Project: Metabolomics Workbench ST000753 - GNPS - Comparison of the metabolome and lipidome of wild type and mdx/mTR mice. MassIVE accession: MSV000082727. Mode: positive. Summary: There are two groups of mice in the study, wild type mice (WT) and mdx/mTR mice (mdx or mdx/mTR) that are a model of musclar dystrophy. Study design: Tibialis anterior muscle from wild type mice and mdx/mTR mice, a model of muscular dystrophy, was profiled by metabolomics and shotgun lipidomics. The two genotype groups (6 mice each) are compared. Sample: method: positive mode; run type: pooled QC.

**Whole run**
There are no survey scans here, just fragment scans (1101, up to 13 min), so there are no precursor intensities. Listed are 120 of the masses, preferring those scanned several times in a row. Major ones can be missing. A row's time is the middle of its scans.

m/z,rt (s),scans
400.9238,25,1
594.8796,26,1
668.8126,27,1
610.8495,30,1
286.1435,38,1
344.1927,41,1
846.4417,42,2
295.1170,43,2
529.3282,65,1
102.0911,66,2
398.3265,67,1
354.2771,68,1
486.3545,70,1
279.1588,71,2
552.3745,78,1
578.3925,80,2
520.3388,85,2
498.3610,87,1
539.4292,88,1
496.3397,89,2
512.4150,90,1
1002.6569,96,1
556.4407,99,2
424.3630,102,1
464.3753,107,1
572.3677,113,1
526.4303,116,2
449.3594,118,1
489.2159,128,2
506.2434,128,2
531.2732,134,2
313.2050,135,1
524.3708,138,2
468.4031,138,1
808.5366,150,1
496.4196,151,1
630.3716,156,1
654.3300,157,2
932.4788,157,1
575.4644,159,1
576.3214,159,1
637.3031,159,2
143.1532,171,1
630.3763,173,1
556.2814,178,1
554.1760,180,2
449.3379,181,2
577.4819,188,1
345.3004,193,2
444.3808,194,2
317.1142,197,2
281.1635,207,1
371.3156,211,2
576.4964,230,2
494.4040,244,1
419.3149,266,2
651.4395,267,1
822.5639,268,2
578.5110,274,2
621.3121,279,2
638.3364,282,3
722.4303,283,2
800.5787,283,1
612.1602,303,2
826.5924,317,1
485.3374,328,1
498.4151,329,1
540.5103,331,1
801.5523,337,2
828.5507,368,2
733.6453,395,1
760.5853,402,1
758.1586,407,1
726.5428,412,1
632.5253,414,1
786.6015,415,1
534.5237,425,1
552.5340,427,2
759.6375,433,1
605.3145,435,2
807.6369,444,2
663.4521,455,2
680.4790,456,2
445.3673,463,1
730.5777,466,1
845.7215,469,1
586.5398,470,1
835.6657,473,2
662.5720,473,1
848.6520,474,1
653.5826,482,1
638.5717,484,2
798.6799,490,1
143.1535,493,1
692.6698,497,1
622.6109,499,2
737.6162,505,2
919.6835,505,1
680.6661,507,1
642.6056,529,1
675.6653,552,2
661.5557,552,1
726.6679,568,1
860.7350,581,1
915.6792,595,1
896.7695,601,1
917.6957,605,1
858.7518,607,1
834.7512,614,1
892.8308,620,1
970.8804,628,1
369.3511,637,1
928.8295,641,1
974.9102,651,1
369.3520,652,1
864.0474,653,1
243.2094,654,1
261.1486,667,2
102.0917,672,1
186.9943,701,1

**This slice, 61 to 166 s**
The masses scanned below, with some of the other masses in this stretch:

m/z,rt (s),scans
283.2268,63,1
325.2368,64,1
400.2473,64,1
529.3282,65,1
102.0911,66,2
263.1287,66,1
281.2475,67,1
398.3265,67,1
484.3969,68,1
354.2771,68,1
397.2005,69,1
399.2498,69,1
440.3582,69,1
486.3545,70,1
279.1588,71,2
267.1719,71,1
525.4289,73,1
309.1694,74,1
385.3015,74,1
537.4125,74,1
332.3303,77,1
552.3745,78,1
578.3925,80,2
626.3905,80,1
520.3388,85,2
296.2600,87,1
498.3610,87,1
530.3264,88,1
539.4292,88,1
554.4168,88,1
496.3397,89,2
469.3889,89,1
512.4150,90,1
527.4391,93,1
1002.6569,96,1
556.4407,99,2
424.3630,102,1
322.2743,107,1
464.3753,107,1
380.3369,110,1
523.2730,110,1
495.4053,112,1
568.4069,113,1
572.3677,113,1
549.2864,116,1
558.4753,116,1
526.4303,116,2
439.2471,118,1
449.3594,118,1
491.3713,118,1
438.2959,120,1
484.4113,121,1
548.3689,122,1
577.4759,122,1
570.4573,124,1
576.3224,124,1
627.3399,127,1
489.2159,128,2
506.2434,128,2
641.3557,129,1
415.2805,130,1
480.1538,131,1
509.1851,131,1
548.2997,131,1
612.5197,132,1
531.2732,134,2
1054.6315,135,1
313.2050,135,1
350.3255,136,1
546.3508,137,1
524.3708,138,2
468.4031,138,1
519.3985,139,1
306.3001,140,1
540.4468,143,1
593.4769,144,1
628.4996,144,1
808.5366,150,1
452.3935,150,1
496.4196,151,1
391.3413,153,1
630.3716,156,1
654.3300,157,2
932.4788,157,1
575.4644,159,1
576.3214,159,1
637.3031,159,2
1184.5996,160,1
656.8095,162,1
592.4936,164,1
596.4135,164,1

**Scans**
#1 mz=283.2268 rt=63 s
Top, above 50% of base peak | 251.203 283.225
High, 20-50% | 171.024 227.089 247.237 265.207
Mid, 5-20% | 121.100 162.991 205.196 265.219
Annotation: The ion is C17H31O3+.

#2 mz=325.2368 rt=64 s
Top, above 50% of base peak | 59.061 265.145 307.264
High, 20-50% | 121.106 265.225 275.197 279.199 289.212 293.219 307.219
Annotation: Tentative composition C19H33O4+. The call may need more than this one scan.

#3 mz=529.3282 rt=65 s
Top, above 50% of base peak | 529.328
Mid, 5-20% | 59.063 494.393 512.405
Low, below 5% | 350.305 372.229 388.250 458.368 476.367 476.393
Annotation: No confident match or formula.

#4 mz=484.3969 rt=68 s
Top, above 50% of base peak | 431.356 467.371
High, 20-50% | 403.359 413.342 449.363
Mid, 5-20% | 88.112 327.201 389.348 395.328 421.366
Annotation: Neutral losses: NH3 to 467.371. Low-mass fragments fit 88.112 C5H14N+.

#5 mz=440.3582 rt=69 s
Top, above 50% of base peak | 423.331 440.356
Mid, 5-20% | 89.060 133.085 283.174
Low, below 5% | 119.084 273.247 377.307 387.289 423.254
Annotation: [M+NH4]+ of C22H46O7; a weak lead is CCCCCCCCCCOCCOCCOCCOCCOCCOCCO or something close to it. A better scan would help confirm this. Estimated probability 0.54.
Peak formulas, by exact mass:
  m/z 89.060 C4H9O2+
  m/z 133.085 C6H13O3+
  m/z 283.174 C12H27O7+
  m/z 423.331 C22H47O7+
  m/z 440.356 precursor

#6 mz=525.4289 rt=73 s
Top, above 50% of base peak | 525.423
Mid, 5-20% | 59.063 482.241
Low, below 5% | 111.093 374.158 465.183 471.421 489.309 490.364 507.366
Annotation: Low-mass fragments fit 111.093 C6H11N2+.

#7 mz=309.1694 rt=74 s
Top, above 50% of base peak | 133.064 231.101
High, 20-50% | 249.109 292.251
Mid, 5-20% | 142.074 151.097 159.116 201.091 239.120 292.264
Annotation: Tentative composition C17H25O5+. The call may need more than this one scan. Estimated probability 0.70.
Peak formulas, by exact mass:
  m/z 133.064 C9H9O+
  m/z 151.097 C6H15O4+
  m/z 159.116 C12H15+
  m/z 231.101 C14H15O3+

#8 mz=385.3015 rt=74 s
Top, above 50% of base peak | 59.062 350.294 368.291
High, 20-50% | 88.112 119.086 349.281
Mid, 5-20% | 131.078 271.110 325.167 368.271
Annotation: Neutral losses: 2 H2O to 349.281. Low-mass fragments fit 119.086 C9H11+, 88.112 C5H14N+.

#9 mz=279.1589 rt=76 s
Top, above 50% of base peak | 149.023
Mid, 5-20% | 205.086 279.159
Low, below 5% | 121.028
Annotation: Likely formula C16H22O4 ([M+H]+, ion C16H23O4+). Estimated probability 0.86.
Ranked candidates for C16H22O4 [M+H]+:
  Dibutyl phthalate, CCCCOC(=O)c1ccccc1C(=O)OCCCC 0.32
  Butyl isobutyl phthalate, CCCCOC(=O)c1ccccc1C(=O)OCC(C)C 0.09
  Octyl hydrogen phthalate, CCCCCCCCOC(=O)c1ccccc1C(=O)O 0.09
  not listed 0.50
Peak formulas, by exact mass:
  m/z 121.028 C7H5O2+
  m/z 149.023 C8H5O3+
  m/z 205.086 C12H13O3+
  m/z 279.159 precursor

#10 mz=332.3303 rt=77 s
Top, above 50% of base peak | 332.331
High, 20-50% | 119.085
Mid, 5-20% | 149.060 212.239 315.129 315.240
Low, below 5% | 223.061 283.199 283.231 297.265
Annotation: Tentative composition C23H42N+.

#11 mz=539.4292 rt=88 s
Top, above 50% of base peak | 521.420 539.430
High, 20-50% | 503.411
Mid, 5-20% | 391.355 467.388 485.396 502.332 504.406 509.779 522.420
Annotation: Tentative composition C32H59O6+. A better scan would help confirm this. Estimated probability 0.71.
Peak formulas, by exact mass:
  m/z 391.355 C26H47O2+
  m/z 467.388 C32H51O2+
  m/z 485.396 C32H53O3+
  m/z 503.411 C32H55O4+
  m/z 521.420 C32H57O5+
  m/z 539.430 precursor

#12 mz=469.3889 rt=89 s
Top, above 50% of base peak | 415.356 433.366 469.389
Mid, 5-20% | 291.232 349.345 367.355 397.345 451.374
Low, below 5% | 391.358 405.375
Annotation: Likely formula C28H52O5 ([M+H]+, ion C28H53O5+). Estimated probability 0.87.
Peak formulas, by exact mass:
  m/z 349.345 C24H45O+
  m/z 367.355 C24H47O2+
  m/z 391.358 C26H47O2+
  m/z 397.345 C28H45O+
  m/z 405.375 C27H49O2+
  m/z 415.356 C28H47O2+
  m/z 433.366 C28H49O3+
  m/z 469.389 precursor

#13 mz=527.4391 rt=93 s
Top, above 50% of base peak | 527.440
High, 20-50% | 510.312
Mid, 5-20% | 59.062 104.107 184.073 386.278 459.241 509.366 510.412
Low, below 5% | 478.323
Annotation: Neutral losses: NH3 to 510.412. Low-mass fragments fit 104.107 C5H14NO+. Possible markers: 104.107 (choline).

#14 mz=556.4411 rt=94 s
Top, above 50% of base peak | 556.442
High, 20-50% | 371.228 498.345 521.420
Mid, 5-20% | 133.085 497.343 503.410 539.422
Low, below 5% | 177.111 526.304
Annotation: [M+NH4]+ of C28H58O9; a weak lead is Octaethylene glycol monododecyl ether, CCCCCCCCCCCCOCCOCCOCCOCCOCCOCCOCCOCCO or something close to it.

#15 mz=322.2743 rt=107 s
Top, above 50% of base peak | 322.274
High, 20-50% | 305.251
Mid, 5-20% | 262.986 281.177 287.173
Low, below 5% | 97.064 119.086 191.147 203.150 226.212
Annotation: Tentative composition C20H36NO2+.

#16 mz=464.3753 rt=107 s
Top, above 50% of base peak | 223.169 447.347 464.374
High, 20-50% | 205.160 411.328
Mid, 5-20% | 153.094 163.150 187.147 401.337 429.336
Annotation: Likely formula C28H46O4 ([M+NH4]+, ion C28H50NO4+). Estimated probability 0.77.
Peak formulas, by exact mass:
  m/z 187.147 C14H19+
  m/z 223.169 C14H23O2+
  m/z 411.328 C28H43O2+
  m/z 429.336 C28H45O3+
  m/z 447.347 C28H47O4+
  m/z 464.374 precursor

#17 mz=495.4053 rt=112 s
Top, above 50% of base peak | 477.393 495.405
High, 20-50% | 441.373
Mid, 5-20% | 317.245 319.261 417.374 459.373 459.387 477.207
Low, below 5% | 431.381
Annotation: Neutral losses: H2O to 477.393, 3 H2O to 441.373.

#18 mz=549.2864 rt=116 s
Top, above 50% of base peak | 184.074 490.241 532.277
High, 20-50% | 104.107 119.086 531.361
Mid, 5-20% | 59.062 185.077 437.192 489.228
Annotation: Low-mass fragments fit 119.086 C9H11+, 104.107 C5H14NO+. Possible markers: 104.107 (choline).

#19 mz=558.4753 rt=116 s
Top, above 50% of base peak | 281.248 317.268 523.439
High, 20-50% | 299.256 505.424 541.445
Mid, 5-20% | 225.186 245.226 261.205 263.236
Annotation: Tentative composition C32H64NO6+. Estimated probability 0.89.
Peak formulas, by exact mass:
  m/z 225.186 C14H25O2+
  m/z 245.226 C18H29+
  m/z 261.205 C14H29O4+
  m/z 263.236 C18H31O+
  m/z 281.248 C18H33O2+
  m/z 299.256 C18H35O3+
  m/z 317.268 C18H37O4+
  m/z 505.424 C32H57O4+
  m/z 523.439 C32H59O5+
  m/z 541.445 C32H61O6+

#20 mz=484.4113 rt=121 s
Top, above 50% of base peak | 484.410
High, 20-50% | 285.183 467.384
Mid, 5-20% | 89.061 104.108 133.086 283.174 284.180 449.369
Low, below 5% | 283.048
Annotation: Neutral losses: NH3 to 467.384. Low-mass fragments fit 89.061 C4H9O2+. Possible markers: 89.061 (polyethylene glycol unit).

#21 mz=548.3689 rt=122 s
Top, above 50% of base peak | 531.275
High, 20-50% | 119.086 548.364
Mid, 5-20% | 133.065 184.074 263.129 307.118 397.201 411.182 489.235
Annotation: The ion is C28H55NO7P+.

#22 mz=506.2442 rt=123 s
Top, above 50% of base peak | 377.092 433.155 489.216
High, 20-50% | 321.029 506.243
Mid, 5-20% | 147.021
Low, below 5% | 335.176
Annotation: Likely formula C23H38O7P2 ([M+NH4]+, ion C23H42NO7P2+). Estimated probability 0.81.
Ranked candidates for C23H38O7P2 [M+NH4]+:
  CC(C)(C)c1cc(C(C)(C)C)c(OP2OCC3(CO2)COP(=O)(O)OC3)c(C(C)(C)C)c1 (in silico) 0.18
  not listed 0.82
Peak formulas, by exact mass:
  m/z 147.021 C5H8O3P+
  m/z 321.029 C11H15O7P2+
  m/z 377.092 C15H23O7P2+
  m/z 433.155 C19H31O7P2+
  m/z 489.216 C23H39O7P2+
  m/z 506.243 precursor

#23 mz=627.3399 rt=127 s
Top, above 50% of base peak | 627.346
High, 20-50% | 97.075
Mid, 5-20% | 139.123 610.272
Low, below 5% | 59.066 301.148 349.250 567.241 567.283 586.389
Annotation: Low-mass fragments fit 139.123 C8H15N2+, 97.075 C5H9N2+.

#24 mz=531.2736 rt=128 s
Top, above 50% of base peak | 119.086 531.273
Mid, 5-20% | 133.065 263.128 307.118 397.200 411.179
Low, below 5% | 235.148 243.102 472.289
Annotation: Tentative composition C33H39O6+. Another ion of the same compound would help confirm this. Estimated probability 0.86.
Peak formulas, by exact mass:
  m/z 119.086 C9H11+
  m/z 133.065 C9H9O+
  m/z 235.148 C18H19+
  m/z 243.102 C15H15O3+
  m/z 263.128 C15H19O4+
  m/z 307.118 C16H19O6+
  m/z 397.200 C24H29O5+
  m/z 411.179 C24H27O6+
  m/z 531.273 precursor

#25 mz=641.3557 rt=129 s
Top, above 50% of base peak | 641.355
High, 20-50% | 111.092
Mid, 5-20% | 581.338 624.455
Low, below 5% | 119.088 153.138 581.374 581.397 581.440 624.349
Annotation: Neutral losses: C2H4O2 to 581.338. Low-mass fragments fit 153.138 C9H17N2+, 111.092 C6H11N2+.

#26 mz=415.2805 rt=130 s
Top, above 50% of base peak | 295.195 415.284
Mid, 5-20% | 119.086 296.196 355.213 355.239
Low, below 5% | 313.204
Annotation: Tentative composition C21H44KO5+. Another ion of the same compound would help confirm this.

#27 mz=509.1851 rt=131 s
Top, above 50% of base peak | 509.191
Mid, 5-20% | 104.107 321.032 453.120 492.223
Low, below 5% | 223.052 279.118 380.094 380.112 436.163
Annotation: Neutral losses: C4H8 to 453.120. Low-mass fragments fit 104.107 C5H14NO+. Possible markers: 104.107 (choline).

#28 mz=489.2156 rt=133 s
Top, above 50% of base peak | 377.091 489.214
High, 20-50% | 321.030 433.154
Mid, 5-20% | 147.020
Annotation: Elutes with scan 22, and the two masses fit one molecule, C23H38O7P2, as [M+NH4]+ there and [M+H]+ here. So this ion is probably C23H39O7P2+.
Peak formulas, by exact mass:
  m/z 147.020 C5H8O3P+
  m/z 321.030 C11H15O7P2+
  m/z 377.091 C15H23O7P2+
  m/z 433.154 C19H31O7P2+
  m/z 489.214 precursor

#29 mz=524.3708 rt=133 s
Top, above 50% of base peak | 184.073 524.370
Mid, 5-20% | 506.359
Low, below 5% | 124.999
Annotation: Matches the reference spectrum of LPC 18:0: C26H54NO7P, ion [M+H]+.
Peak formulas, by exact mass:
  m/z 184.073 C5H15NO4P+
  m/z 506.359 C26H53NO6P+
  m/z 524.370 precursor

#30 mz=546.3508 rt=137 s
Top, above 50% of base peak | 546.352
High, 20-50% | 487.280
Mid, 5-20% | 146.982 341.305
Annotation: Appears at about the same time as scan 29, and together they fit one molecule, C26H54NO7P, as [M+H]+ there and [M+Na]+ here. Probably LPC 18:0, C26H54NO7P, as [M+Na]+. Estimated probability 0.74.
Peak formulas, by exact mass:
  m/z 146.982 C2H5NaO4P+
  m/z 341.305 C21H41O3+
  m/z 487.280 C23H45NaO7P+
  m/z 546.352 precursor

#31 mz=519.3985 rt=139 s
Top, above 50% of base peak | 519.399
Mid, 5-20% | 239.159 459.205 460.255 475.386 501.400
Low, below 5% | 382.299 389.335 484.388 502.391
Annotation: No confident match or formula.

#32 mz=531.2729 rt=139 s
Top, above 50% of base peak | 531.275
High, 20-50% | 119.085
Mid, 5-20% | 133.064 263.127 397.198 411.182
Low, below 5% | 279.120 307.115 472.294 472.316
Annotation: Tentative formulas, best first: C25H43N2O8S+ 0.09. Low-mass fragments fit 119.085 C9H11+.

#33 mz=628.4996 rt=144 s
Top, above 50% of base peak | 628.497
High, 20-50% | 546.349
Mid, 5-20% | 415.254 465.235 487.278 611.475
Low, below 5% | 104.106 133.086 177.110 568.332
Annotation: Tentative composition C32H70NO10+.

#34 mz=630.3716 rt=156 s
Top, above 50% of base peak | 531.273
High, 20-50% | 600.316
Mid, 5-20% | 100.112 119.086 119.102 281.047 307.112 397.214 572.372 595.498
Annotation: Low-mass fragments fit 119.086 C9H11+, 100.112 C6H14N+.

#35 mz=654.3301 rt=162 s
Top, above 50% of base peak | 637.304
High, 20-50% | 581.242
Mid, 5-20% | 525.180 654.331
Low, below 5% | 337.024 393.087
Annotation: Tentatively CC(C)(C)c1ccc(OP2(=O)OCC3(CO2)COP(=O)(Oc2ccc(C(C)(C)C)cc2C(C)(C)C)OC3)c(C(C)(C)C)c1 (C33H50O8P2, [M+NH4]+). Estimated probability 0.63.
Ranked candidates for C33H50O8P2 [M+NH4]+:
  CC(C)(C)c1ccc(OP2(=O)OCC3(CO2)COP(=O)(Oc2ccc(C(C)(C)C)cc2C(C)(C)C)OC3)c(C(C)(C)C)c1 0.63
  not listed 0.37
Peak formulas, by exact mass:
  m/z 393.087 C15H23O8P2+
  m/z 525.180 C25H35O8P2+
  m/z 581.242 C29H43O8P2+
  m/z 637.304 C33H51O8P2+
  m/z 654.331 precursor

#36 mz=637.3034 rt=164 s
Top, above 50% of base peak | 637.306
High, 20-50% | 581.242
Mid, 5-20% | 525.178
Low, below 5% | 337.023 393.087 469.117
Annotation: Appears at about the same time as scan 35, and the two masses fit one molecule, C33H50O8P2, as [M+NH4]+ there and [M+H]+ here. The ion is then C33H51O8P2+.
Peak formulas, by exact mass:
  m/z 337.023 C11H15O8P2+
  m/z 393.087 C15H23O8P2+
  m/z 469.117 C21H27O8P2+
  m/z 525.178 C25H35O8P2+
  m/z 581.242 C29H43O8P2+
  m/z 637.306 precursor

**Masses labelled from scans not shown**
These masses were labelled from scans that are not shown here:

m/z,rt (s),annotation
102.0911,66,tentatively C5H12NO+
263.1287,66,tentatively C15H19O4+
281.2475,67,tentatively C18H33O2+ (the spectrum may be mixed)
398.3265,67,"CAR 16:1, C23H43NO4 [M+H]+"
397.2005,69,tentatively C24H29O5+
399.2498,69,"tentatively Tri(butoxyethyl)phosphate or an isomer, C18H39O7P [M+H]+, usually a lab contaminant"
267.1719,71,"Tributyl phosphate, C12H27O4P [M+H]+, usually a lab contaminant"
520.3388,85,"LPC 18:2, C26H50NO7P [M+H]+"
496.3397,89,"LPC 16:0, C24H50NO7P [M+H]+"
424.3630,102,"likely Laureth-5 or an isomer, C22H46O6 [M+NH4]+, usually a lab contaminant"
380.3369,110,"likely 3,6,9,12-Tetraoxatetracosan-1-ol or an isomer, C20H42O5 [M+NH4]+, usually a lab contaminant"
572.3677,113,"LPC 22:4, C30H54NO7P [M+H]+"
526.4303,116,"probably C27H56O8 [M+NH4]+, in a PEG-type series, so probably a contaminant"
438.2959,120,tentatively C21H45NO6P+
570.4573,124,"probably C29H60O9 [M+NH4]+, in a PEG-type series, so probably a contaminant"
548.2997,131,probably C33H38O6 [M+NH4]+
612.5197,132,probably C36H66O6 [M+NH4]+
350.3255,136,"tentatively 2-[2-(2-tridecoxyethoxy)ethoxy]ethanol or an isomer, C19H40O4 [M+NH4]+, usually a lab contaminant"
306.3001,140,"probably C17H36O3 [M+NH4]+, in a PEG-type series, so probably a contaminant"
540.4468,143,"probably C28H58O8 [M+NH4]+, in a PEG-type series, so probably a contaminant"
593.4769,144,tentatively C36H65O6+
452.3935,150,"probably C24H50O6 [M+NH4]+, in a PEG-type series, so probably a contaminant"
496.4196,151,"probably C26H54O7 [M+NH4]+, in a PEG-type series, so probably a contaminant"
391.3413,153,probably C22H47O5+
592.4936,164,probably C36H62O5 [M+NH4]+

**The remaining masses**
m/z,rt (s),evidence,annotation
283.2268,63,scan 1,probably C17H31O3+
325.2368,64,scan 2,tentatively C19H33O4+
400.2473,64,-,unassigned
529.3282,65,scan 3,unassigned
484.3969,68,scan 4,unassigned
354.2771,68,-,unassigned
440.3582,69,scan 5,"tentatively CCCCCCCCCCOCCOCCOCCOCCOCCOCCO or an isomer, C22H46O7 [M+NH4]+, usually a lab contaminant"
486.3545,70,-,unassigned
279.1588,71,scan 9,probably C16H22O4 [M+H]+
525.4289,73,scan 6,unassigned
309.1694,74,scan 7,tentatively C17H25O5+
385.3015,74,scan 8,unassigned
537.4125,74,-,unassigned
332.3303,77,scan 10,tentatively C23H42N+
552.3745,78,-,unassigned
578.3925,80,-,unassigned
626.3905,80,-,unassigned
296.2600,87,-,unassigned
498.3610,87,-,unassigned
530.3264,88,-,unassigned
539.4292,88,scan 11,tentatively C32H59O6+
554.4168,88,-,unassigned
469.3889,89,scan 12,probably C28H52O5 [M+H]+
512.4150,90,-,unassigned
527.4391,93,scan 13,unassigned
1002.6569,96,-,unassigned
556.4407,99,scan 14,"tentatively Octaethylene glycol monododecyl ether or an isomer, C28H58O9 [M+NH4]+, usually a lab contaminant"
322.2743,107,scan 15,tentatively C20H36NO2+
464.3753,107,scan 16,probably C28H46O4 [M+NH4]+
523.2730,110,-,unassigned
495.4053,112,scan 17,unassigned
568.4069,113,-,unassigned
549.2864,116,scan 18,unassigned
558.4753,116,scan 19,tentatively C32H64NO6+
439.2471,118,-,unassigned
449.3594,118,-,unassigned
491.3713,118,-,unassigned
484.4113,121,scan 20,unassigned
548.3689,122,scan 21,probably C28H55NO7P+
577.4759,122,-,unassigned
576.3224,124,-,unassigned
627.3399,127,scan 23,unassigned
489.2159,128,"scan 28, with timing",probably [M+H]+ of the molecule that gives 506.2434 (C23H38O7P2)
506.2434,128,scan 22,probably C23H38O7P2 [M+NH4]+
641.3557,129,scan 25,unassigned
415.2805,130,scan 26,tentatively C21H44KO5+
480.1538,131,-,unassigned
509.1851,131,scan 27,unassigned
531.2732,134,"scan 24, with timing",probably [M+H]+ of the molecule that gives 548.2997 (C33H38O6)
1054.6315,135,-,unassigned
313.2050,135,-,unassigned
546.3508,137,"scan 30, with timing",probably [M+Na]+ of the molecule that gives 524.3708 (putatively LPC 18:0)
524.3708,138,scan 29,"putatively LPC 18:0, C26H54NO7P [M+H]+"
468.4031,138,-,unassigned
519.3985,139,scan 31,unassigned
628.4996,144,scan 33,tentatively C32H70NO10+
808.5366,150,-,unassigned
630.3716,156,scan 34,unassigned
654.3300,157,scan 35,"tentatively CC(C)(C)c1ccc(OP2(=O)OCC3(CO2)COP(=O)(Oc2ccc(C(C)(C)C)cc2C(C)(C)C)OC3)c(C(C)(C)C)c1, C33H50O8P2 [M+NH4]+, usually a lab contaminant"
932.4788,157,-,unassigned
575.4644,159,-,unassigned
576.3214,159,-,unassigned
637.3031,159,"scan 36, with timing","probably [M+H]+ of the molecule that gives 654.3300 (C33H50O8P2), usually a lab contaminant"
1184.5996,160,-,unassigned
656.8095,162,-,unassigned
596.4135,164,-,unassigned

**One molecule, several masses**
- At 128 s, 2 masses probably come from one molecule, C23H38O7P2: 506.2434 [M+NH4]+ and 489.2159 [M+H]+.
- At 131 s, 2 masses probably come from one molecule, C33H38O6: 548.2997 [M+NH4]+ and 531.2732 [M+H]+.
- At 138 s, 2 masses probably come from one molecule, putatively LPC 18:0 (C26H54NO7P): 524.3708 [M+H]+ and 546.3508 [M+Na]+.
- At 157 s, 2 masses probably come from one molecule, tentatively CC(C)(C)c1ccc(OP2(=O)OCC3(CO2)COP(=O)(Oc2ccc(C(C)(C)C)cc2C(C)(C)C)OC3)c(C(C)(C)C)c1 (C33H50O8P2), usually a lab contaminant: 654.3300 [M+NH4]+ and 637.3031 [M+H]+.